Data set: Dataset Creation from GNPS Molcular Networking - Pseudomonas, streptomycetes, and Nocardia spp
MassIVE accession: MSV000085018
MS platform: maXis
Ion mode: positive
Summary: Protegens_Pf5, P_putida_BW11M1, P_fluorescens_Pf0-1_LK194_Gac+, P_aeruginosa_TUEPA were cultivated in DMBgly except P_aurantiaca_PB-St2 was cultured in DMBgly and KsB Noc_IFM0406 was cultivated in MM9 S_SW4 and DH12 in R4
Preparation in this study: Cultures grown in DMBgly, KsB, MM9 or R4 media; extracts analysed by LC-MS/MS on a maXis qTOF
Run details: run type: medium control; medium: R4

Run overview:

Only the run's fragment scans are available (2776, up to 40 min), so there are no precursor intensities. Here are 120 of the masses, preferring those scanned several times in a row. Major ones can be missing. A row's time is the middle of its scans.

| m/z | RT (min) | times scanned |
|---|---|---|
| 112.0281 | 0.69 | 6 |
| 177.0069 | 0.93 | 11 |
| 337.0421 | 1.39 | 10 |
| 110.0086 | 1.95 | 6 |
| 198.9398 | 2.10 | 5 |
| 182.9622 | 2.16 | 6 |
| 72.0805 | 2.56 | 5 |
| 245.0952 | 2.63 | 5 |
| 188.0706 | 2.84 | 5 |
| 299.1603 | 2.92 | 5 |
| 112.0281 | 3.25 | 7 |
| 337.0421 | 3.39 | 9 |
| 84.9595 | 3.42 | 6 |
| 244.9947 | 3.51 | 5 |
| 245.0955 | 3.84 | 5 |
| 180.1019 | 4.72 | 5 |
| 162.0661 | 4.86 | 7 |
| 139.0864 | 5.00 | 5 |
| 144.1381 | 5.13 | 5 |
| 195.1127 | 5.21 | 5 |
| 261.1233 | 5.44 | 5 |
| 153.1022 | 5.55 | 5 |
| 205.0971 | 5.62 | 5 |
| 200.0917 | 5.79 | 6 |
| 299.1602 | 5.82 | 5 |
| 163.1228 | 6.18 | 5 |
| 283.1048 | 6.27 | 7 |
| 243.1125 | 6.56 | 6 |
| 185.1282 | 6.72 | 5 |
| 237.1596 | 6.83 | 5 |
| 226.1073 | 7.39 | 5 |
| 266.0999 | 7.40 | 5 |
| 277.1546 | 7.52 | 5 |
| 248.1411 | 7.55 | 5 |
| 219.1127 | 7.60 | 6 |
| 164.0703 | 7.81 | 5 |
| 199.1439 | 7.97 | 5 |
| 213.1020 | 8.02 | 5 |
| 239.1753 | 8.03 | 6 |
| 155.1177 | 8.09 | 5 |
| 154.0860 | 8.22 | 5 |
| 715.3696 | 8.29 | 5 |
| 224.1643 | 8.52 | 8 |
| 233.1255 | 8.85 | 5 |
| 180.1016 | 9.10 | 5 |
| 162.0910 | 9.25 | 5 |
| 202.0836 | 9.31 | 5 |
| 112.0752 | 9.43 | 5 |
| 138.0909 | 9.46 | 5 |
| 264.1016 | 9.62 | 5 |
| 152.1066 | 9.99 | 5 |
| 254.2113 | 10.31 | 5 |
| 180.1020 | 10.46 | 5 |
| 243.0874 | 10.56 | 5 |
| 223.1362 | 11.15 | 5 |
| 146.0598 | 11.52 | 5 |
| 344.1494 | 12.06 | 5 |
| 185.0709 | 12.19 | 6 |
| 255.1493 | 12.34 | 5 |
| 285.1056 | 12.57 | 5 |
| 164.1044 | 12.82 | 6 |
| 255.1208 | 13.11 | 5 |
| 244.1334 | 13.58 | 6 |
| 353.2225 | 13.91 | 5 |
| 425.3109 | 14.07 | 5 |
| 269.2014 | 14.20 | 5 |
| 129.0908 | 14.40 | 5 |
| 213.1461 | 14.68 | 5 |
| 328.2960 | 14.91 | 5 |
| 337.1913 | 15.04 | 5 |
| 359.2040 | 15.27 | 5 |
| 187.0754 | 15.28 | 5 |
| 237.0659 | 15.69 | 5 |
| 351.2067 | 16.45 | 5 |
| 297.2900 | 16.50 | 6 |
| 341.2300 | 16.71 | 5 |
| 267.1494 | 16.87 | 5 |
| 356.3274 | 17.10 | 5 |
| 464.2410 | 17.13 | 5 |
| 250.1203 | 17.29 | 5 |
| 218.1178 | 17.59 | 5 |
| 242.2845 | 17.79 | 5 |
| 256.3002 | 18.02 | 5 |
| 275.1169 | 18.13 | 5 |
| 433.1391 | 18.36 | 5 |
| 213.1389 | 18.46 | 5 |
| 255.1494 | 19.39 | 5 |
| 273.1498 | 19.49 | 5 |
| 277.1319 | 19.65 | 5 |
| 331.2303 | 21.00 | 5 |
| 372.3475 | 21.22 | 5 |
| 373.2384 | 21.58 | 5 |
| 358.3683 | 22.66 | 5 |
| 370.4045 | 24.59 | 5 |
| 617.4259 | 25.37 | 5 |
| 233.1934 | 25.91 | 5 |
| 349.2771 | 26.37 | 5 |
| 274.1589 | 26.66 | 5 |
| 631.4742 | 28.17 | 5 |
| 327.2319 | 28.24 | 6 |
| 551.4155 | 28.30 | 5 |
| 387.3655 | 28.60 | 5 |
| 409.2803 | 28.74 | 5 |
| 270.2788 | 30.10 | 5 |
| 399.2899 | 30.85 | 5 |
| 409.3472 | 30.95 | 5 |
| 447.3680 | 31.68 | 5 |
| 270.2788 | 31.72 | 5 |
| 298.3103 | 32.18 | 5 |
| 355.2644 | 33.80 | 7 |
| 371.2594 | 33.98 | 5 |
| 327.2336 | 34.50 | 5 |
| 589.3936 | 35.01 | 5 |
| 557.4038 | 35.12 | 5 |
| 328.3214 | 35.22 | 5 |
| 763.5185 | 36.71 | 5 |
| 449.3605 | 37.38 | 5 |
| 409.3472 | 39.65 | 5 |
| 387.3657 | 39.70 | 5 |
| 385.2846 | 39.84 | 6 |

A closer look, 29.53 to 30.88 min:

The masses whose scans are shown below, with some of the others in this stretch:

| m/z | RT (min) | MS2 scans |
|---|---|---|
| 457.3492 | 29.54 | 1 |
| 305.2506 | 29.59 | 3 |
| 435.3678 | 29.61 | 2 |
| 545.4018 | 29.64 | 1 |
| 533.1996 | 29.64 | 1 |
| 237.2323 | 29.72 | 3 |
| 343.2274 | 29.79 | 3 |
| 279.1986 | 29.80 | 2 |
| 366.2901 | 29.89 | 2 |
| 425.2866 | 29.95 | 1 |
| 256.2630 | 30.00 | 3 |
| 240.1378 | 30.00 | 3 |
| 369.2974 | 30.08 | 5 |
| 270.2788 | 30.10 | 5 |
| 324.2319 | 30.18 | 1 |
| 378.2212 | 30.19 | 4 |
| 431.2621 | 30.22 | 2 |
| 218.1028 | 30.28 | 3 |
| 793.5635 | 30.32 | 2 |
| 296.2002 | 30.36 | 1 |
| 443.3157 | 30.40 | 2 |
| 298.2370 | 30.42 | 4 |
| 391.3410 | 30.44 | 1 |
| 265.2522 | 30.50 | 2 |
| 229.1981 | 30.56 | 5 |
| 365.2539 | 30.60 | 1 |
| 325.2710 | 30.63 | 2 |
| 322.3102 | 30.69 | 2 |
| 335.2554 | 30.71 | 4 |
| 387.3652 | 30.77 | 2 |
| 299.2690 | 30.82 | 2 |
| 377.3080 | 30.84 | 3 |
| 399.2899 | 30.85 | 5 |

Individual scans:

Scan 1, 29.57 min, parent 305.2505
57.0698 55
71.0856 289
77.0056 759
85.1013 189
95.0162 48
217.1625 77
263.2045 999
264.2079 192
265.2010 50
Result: C17H37O2S+; most likely C17H36O2S as [M+H]+. No structure assigned.
Assigned peaks: 263.2045 = C14H31O2S+ loss of C3H6; 217.1625 = C12H25OS+ loss of C5H12O; 95.0162 = C2H7O2S+; 85.1013 = C6H13+; 77.0056 = C2H5OS+; 71.0856 = C5H11+; 57.0698 = C4H9+
Structure candidates for C17H36O2S [M+H]+, most likely first: CCCCCCCCCCCCS(=O)CCOC(C)C (in silico): 16%; other: 84%

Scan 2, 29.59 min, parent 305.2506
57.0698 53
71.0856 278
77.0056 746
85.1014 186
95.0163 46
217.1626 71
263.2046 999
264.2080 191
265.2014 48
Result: C17H37O2S+; most likely C17H36O2S as [M+H]+. No structure assigned.
Assigned peaks: 263.2046 = C14H31O2S+ loss of C3H6; 217.1626 = C12H25OS+ loss of C5H12O; 95.0163 = C2H7O2S+; 85.1014 = C6H13+; 77.0056 = C2H5OS+; 71.0856 = C5H11+; 57.0698 = C4H9+
Structure candidates for C17H36O2S [M+H]+, most likely first: CCCCCCCCCCCCS(=O)CCOC(C)C (in silico): 16%; other: 84%

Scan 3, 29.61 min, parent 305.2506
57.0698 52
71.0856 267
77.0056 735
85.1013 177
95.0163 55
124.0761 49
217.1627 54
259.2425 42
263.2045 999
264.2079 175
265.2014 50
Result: C17H37O2S+; most likely C17H36O2S as [M+H]+. No structure assigned.
Assigned peaks: 263.2045 = C14H31O2S+ loss of C3H6; 217.1627 = C12H25OS+ loss of C5H12O; 95.0163 = C2H7O2S+; 85.1013 = C6H13+; 77.0056 = C2H5OS+; 71.0856 = C5H11+; 57.0698 = C4H9+
Structure candidates for C17H36O2S [M+H]+, most likely first: CCCCCCCCCCCCS(=O)CCOC(C)C (in silico): 16%; other: 84%

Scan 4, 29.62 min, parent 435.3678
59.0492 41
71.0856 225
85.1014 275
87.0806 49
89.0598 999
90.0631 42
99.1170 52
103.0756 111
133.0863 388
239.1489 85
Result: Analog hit: Laureth-5 | CCCCCCCCCCCCOCCOCCOCCOCCOCCO | [M+H]+ | delta +28.0313 | +C2H4. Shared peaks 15, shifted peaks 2. Ion C24H51O6+, neutral C24H50O6. Most simply C2H4 more (chain two carbons longer, or two methyls), position undetermined. The scaffold is a hypothesis.
Assigned peaks: 239.1489 = C10H23O6+; 99.1170 = C7H15+; 85.1014 = C6H13+; 71.0856 = C5H11+

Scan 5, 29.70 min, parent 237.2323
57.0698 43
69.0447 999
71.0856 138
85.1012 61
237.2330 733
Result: C15H29N2+; most likely C15H28N2 as [M+H]+. No structure assigned.
Assigned peaks: 237.2330 = C15H29N2+ (precursor); 85.1012 = C6H13+; 71.0856 = C5H11+; 69.0447 = C3H5N2+; 57.0698 = C4H9+
Structure candidates for C15H28N2 [M+H]+, most likely first: 1-dodecylimidazole, CCCCCCCCCCCCn1ccnc1: 48%; other: 52%

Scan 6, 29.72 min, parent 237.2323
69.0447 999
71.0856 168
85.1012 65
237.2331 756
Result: C15H29N2+; most likely C15H28N2 as [M+H]+. No structure assigned.
Assigned peaks: 237.2331 = C15H29N2+ (precursor); 85.1012 = C6H13+; 71.0856 = C5H11+; 69.0447 = C3H5N2+
Structure candidates for C15H28N2 [M+H]+, most likely first: 1-dodecylimidazole, CCCCCCCCCCCCn1ccnc1: 48%; other: 52%

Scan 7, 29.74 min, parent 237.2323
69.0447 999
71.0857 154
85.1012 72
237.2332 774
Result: C15H29N2+; most likely C15H28N2 as [M+H]+. No structure assigned. Likely class: Azoles.
Assigned peaks: 237.2332 = C15H29N2+ (precursor); 85.1012 = C6H13+; 71.0857 = C5H11+; 69.0447 = C3H5N2+
Structure candidates for C15H28N2 [M+H]+, most likely first: 1-dodecylimidazole, CCCCCCCCCCCCn1ccnc1: 48%; other: 52%

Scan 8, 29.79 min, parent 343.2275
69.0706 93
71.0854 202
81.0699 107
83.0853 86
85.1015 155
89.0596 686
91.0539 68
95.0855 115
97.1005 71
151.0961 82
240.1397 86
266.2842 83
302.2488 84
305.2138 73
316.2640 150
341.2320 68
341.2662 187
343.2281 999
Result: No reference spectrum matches. Tentative formulas, best first: C22H31O3+, score 0.53. Assuming C22H31O3+: fragments: 97.1005 C7H13+, 95.0855 C7H11+, 91.0539 C7H7+, 85.1015 C6H13+, 83.0853 C6H11+, 81.0699 C6H9+, 71.0854 C5H11+, 69.0706 C5H9+.

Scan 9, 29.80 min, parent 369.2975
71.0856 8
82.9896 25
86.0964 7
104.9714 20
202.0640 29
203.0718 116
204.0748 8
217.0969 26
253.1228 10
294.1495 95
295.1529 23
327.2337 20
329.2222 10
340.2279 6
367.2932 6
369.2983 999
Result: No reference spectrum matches. No formula scored well. Small ions: 86.0964 C5H12N+, 71.0856 C5H11+.

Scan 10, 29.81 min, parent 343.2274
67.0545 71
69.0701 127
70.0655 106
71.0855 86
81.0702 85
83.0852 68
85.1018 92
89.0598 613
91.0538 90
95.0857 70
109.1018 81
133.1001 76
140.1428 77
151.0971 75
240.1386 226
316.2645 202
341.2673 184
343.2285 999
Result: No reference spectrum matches. No formula scored well. Small ions: 140.1428 C9H18N+, 109.1018 C8H13+, 95.0857 C7H11+, 91.0538 C7H7+, 89.0598 C4H9O2+, 85.1018 C6H13+, 83.0852 C6H11+, 81.0702 C6H9+, 71.0855 C5H11+, 70.0655 C4H8N+, 69.0701 C5H9+, 67.0545 C5H7+. Possible markers: 89.0598 (polyethylene glycol unit), 70.0655 (proline immonium).

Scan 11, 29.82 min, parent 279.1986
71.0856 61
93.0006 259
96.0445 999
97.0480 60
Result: Tentative composition C14H31O3S+. Much of the strong signal is not assigned to this ion.

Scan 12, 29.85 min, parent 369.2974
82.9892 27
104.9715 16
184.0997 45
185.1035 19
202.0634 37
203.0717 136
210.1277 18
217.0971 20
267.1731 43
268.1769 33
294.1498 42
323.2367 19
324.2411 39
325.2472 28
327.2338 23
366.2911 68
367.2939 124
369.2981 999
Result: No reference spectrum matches. No formula scored well. Mass differences fit C2H7N to 324.2411.

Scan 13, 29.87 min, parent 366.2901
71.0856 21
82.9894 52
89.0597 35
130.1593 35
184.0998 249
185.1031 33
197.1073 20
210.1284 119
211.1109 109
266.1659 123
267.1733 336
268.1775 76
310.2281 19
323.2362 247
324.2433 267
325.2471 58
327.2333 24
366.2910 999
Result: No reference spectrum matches. Tentative formulas, best first: C24H36N3+, score 0.22. Mass differences fit C3H6 to 324.2433. Small ions: 130.1593 C8H20N+, 89.0597 C4H9O2+, 71.0856 C5H11+.

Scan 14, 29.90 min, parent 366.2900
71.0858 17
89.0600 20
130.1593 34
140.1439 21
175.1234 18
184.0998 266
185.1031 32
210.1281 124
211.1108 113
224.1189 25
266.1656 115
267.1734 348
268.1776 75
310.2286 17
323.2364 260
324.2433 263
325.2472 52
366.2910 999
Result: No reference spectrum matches. Tentative formulas, best first: C24H36N3+, score 0.21. Mass differences fit C3H6 to 324.2433. Small ions: 140.1439 C9H18N+, 130.1593 C8H20N+, 89.0600 C4H9O2+.

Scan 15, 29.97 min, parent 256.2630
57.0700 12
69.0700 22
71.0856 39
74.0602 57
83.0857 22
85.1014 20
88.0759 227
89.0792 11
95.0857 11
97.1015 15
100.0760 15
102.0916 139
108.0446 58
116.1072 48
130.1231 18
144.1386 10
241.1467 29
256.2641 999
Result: [M+H]+ of Palmitamide (C16H33NO); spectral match. CCCCCCCCCCCCCCCC(N)=O Branching and double-bond position are not determined by this spectrum.
Assigned peaks: 256.2641 = C16H34NO+ (precursor); 144.1386 = C8H18NO+; 130.1231 = C7H16NO+; 116.1072 = C6H14NO+; 102.0916 = C5H12NO+; 100.0760 = C5H10NO+; 97.1015 = C7H13+; 88.0759 = C4H10NO+; 85.1014 = C6H13+; 83.0857 = C6H11+; 74.0602 = C3H8NO+; 71.0856 = C5H11+; 69.0700 = C5H9+; 57.0700 = C4H9+

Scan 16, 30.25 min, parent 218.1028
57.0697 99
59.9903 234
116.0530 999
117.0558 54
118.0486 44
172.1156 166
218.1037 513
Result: C10H20NS2+; most likely C10H19NS2 as [M+H]+. No structure assigned.
Assigned peaks: 218.1037 = C10H20NS2+ (precursor); 172.1156 = C9H18NS+ loss of CH2S; 116.0530 = C5H10NS+; 59.9903 = CH2NS+; 57.0697 = C4H9+

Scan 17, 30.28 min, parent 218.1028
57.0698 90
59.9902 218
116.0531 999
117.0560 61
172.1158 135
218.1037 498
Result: C10H20NS2+; most likely C10H19NS2 as [M+H]+. No structure assigned.
Assigned peaks: 218.1037 = C10H20NS2+ (precursor); 172.1158 = C9H18NS+ loss of CH2S; 116.0531 = C5H10NS+; 59.9902 = CH2NS+; 57.0698 = C4H9+

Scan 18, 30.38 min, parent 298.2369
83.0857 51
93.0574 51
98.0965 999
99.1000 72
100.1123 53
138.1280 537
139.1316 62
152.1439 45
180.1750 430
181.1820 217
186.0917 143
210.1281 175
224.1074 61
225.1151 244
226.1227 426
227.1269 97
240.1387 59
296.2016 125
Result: C17H32NO3+; most likely C17H31NO3 as [M+H]+. No structure assigned.
Assigned peaks: 180.1750 = C12H22N+; 152.1439 = C10H18N+; 138.1280 = C9H16N+; 100.1123 = C6H14N+; 98.0965 = C6H12N+; 83.0857 = C6H11+

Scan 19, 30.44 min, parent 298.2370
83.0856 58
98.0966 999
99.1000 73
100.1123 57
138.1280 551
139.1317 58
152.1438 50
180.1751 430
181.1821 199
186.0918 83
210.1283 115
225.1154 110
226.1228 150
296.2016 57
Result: C17H32NO3+; most likely C17H31NO3 as [M+H]+. No structure assigned.
Assigned peaks: 180.1751 = C12H22N+; 152.1438 = C10H18N+; 138.1280 = C9H16N+; 100.1123 = C6H14N+; 98.0966 = C6H12N+; 83.0856 = C6H11+

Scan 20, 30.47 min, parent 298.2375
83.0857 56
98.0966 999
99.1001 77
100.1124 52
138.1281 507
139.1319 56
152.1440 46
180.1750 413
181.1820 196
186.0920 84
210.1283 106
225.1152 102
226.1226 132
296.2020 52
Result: C17H32NO3+; most likely C17H31NO3 as [M+H]+. No structure assigned.
Assigned peaks: 180.1750 = C12H22N+; 152.1440 = C10H18N+; 138.1281 = C9H16N+; 100.1124 = C6H14N+; 98.0966 = C6H12N+; 83.0857 = C6H11+

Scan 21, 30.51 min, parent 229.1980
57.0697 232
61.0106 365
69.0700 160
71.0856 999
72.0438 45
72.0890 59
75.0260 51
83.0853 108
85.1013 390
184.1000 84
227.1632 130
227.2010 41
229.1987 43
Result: Ion formula C14H29S+; adduct and structure open.
Assigned peaks: 229.1987 = C14H29S+ (precursor); 85.1013 = C6H13+; 83.0853 = C6H11+; 75.0260 = C3H7S+; 71.0856 = C5H11+; 69.0700 = C5H9+; 61.0106 = C2H5S+; 57.0697 = C4H9+
Structure candidates for C14H28S [M+H]+, most likely first: 1-ethenylsulfanyldodecane, C=CSCCCCCCCCCCCC: 12%; other: 88%

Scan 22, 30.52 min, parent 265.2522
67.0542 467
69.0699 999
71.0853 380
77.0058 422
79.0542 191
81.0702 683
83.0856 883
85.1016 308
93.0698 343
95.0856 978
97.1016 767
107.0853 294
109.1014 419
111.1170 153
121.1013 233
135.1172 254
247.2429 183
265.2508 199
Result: Lipid FA 18:1 (C18H34O2, [M+H-H2O]+), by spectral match. Double-bond position and branching are not determined.
Assigned peaks: 265.2508 = C18H33O+ (precursor); 247.2429 = C18H31+ loss of H2O; 135.1172 = C10H15+; 121.1013 = C9H13+; 111.1170 = C8H15+; 109.1014 = C8H13+; 107.0853 = C8H11+; 97.1016 = C7H13+; 95.0856 = C7H11+; 93.0698 = C7H9+; 85.1016 = C6H13+; 83.0856 = C6H11+; 81.0702 = C6H9+; 79.0542 = C6H7+; 71.0853 = C5H11+; 69.0699 = C5H9+; 67.0542 = C5H7+

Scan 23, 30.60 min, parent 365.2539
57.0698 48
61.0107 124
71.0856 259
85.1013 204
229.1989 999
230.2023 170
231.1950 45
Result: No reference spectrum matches. No formula scored well. Small ions: 85.1013 C6H13+, 71.0856 C5H11+.

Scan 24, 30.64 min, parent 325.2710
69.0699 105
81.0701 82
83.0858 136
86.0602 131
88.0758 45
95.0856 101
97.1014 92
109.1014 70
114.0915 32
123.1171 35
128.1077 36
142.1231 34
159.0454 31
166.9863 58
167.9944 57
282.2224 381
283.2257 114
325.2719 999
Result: Tentative composition C18H38NaO3+.

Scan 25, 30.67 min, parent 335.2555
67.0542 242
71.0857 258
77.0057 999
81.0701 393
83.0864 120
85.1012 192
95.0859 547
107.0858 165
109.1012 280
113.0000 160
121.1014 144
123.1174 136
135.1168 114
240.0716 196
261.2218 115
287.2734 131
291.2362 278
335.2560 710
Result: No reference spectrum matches. No formula scored well. Small ions: 135.1168 C10H15+, 123.1174 C9H15+, 121.1014 C9H13+, 109.1012 C8H13+, 107.0858 C8H11+, 95.0859 C7H11+, 85.1012 C6H13+, 83.0864 C6H11+, 81.0701 C6H9+, 71.0857 C5H11+, 67.0542 C5H7+.

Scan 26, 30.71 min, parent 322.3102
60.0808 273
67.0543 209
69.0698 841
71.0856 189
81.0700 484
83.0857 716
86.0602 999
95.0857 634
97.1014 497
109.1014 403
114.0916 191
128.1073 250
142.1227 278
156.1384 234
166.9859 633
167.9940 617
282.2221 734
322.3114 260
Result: Tentatively N-propan-2-yloctadeca-9,12-dienamide, CCCCCC=CCC=CCCCCCCCC(=O)NC(C)C or a related isomer (C21H39NO, [M+H]+).
Assigned peaks: 322.3114 = C21H40NO+ (precursor); 156.1384 = C9H18NO+; 142.1227 = C8H16NO+; 128.1073 = C7H14NO+; 114.0916 = C6H12NO+; 109.1014 = C8H13+; 97.1014 = C7H13+; 95.0857 = C7H11+; 86.0602 = C4H8NO+; 83.0857 = C6H11+; 81.0700 = C6H9+; 71.0856 = C5H11+; 69.0698 = C5H9+; 67.0543 = C5H7+; 60.0808 = C3H10N+
Structure candidates for C21H39NO [M+H]+, most likely first: N-propan-2-yloctadeca-9,12-dienamide, CCCCCC=CCC=CCCCCCCCC(=O)NC(C)C: 29%; N-propyloctadeca-9,12-dienamide, CCCCCC=CCC=CCCCCCCCC(=O)NCCC: 4%; other: 67%

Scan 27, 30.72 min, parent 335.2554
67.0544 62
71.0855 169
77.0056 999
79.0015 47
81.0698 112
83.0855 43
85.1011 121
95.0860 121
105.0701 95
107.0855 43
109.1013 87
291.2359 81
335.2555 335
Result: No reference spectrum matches. No formula scored well. Small ions: 109.1013 C8H13+, 105.0701 C8H9+, 95.0860 C7H11+, 85.1011 C6H13+, 81.0698 C6H9+, 71.0855 C5H11+, 67.0544 C5H7+.

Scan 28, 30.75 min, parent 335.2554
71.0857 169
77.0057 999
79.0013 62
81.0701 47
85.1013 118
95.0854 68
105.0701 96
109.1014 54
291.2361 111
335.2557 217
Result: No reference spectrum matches. No formula scored well. Small ions: 109.1014 C8H13+, 105.0701 C8H9+, 95.0854 C7H11+, 85.1013 C6H13+, 71.0857 C5H11+.

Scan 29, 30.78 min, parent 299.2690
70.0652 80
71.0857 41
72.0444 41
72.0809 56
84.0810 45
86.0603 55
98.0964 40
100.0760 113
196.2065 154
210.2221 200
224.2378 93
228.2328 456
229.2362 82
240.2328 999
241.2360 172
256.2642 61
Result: C17H35N2O2+; most likely C17H34N2O2 as [M+H]+. No structure assigned.
Assigned peaks: 256.2642 = C16H34NO+ loss of HNCO; 240.2328 = C15H30NO+ loss of C2H5NO; 228.2328 = C14H30NO+ loss of C3H5NO; 224.2378 = C15H30N+ loss of C2H5NO2; 210.2221 = C14H28N+ loss of C3H7NO2; 196.2065 = C13H26N+; 100.0760 = C5H10NO+; 98.0964 = C6H12N+; 86.0603 = C4H8NO+; 84.0810 = C5H10N+; 72.0809 = C4H10N+; 72.0444 = C3H6NO+; 71.0857 = C5H11+; 70.0652 = C4H8N+

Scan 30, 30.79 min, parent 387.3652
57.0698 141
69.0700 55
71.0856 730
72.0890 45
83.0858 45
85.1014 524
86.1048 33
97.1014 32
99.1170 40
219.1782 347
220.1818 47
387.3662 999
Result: C24H51OS+; most likely C24H50OS as [M+H]+. No structure assigned.
Assigned peaks: 387.3662 = C24H51OS+ (precursor); 219.1782 = C12H27OS+; 99.1170 = C7H15+; 97.1014 = C7H13+; 85.1014 = C6H13+; 83.0858 = C6H11+; 71.0856 = C5H11+; 69.0700 = C5H9+; 57.0698 = C4H9+
Structure candidates for C24H50OS [M+H]+, most likely first: 1-dodecylsulfinyldodecane, CCCCCCCCCCCCS(=O)CCCCCCCCCCCC: 30%; 5-dodecan-5-ylsulfinyldodecane, CCCCCCCC(CCCC)S(=O)C(CCCC)CCCCCCC: 6%; other: 64%

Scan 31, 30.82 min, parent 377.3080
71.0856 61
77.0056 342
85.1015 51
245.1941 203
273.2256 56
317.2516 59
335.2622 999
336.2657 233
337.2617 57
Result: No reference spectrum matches. Tentative formulas, best first: C21H45O3S+, score 0.62. The first would be C21H44O3S as [M+H]+. Assuming C21H45O3S+: fragment formulas: 335.2622 C18H39O3S+, 317.2516 C18H37O2S+, 273.2256 C16H33OS+, 245.1941 C14H29OS+, 85.1015 C6H13+, 77.0056 C2H5OS+, 71.0856 C5H11+. Mass differences fit C3H6 to 335.2622.

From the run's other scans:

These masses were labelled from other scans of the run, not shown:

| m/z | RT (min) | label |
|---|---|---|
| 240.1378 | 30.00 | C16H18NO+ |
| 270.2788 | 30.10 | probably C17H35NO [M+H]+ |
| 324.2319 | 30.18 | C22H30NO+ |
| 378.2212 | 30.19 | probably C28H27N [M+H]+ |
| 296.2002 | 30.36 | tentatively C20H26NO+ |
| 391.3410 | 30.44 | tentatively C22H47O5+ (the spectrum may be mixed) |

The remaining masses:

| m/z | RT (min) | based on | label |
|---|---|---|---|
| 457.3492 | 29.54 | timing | probably [M+Na]+ of the molecule that gives 435.3678 (C24H50O6) |
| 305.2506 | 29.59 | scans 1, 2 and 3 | probably C17H36O2S [M+H]+ |
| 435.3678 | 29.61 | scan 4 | probably C24H50O6 [M+H]+ |
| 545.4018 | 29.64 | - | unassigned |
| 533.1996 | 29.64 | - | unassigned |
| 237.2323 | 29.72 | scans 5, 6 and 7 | probably C15H28N2 [M+H]+ |
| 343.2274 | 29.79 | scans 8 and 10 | unassigned |
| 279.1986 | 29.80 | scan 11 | tentatively C14H31O3S+ (the spectrum may be mixed) |
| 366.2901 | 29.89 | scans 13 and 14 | unassigned |
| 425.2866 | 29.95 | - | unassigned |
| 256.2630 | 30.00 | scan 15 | putatively Palmitamide or an isomer, C16H33NO [M+H]+, usually a lab contaminant |
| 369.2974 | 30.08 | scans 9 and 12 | unassigned |
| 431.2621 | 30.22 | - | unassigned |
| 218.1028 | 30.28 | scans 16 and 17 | probably C10H19NS2 [M+H]+ |
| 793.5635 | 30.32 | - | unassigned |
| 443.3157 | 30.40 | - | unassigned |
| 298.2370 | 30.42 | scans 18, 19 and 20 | probably C17H31NO3 [M+H]+ |
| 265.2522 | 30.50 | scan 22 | putatively FA 18:1, C18H34O2 [M+H-H2O]+ |
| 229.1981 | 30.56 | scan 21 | C14H29S+ |
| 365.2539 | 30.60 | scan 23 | unassigned |
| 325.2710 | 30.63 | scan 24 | tentatively C18H38NaO3+ |
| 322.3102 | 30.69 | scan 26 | tentatively N-propan-2-yloctadeca-9,12-dienamide or an isomer, C21H39NO [M+H]+ |
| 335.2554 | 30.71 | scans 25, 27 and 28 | unassigned |
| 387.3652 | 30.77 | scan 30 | probably C24H50OS [M+H]+ |
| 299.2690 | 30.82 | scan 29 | probably C17H34N2O2 [M+H]+ |
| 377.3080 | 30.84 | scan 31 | unassigned |
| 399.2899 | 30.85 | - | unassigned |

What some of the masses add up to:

- At 29.61 min, 2 masses probably come from one molecule, C24H50O6: 435.3678 [M+H]+ and 457.3492 [M+Na]+.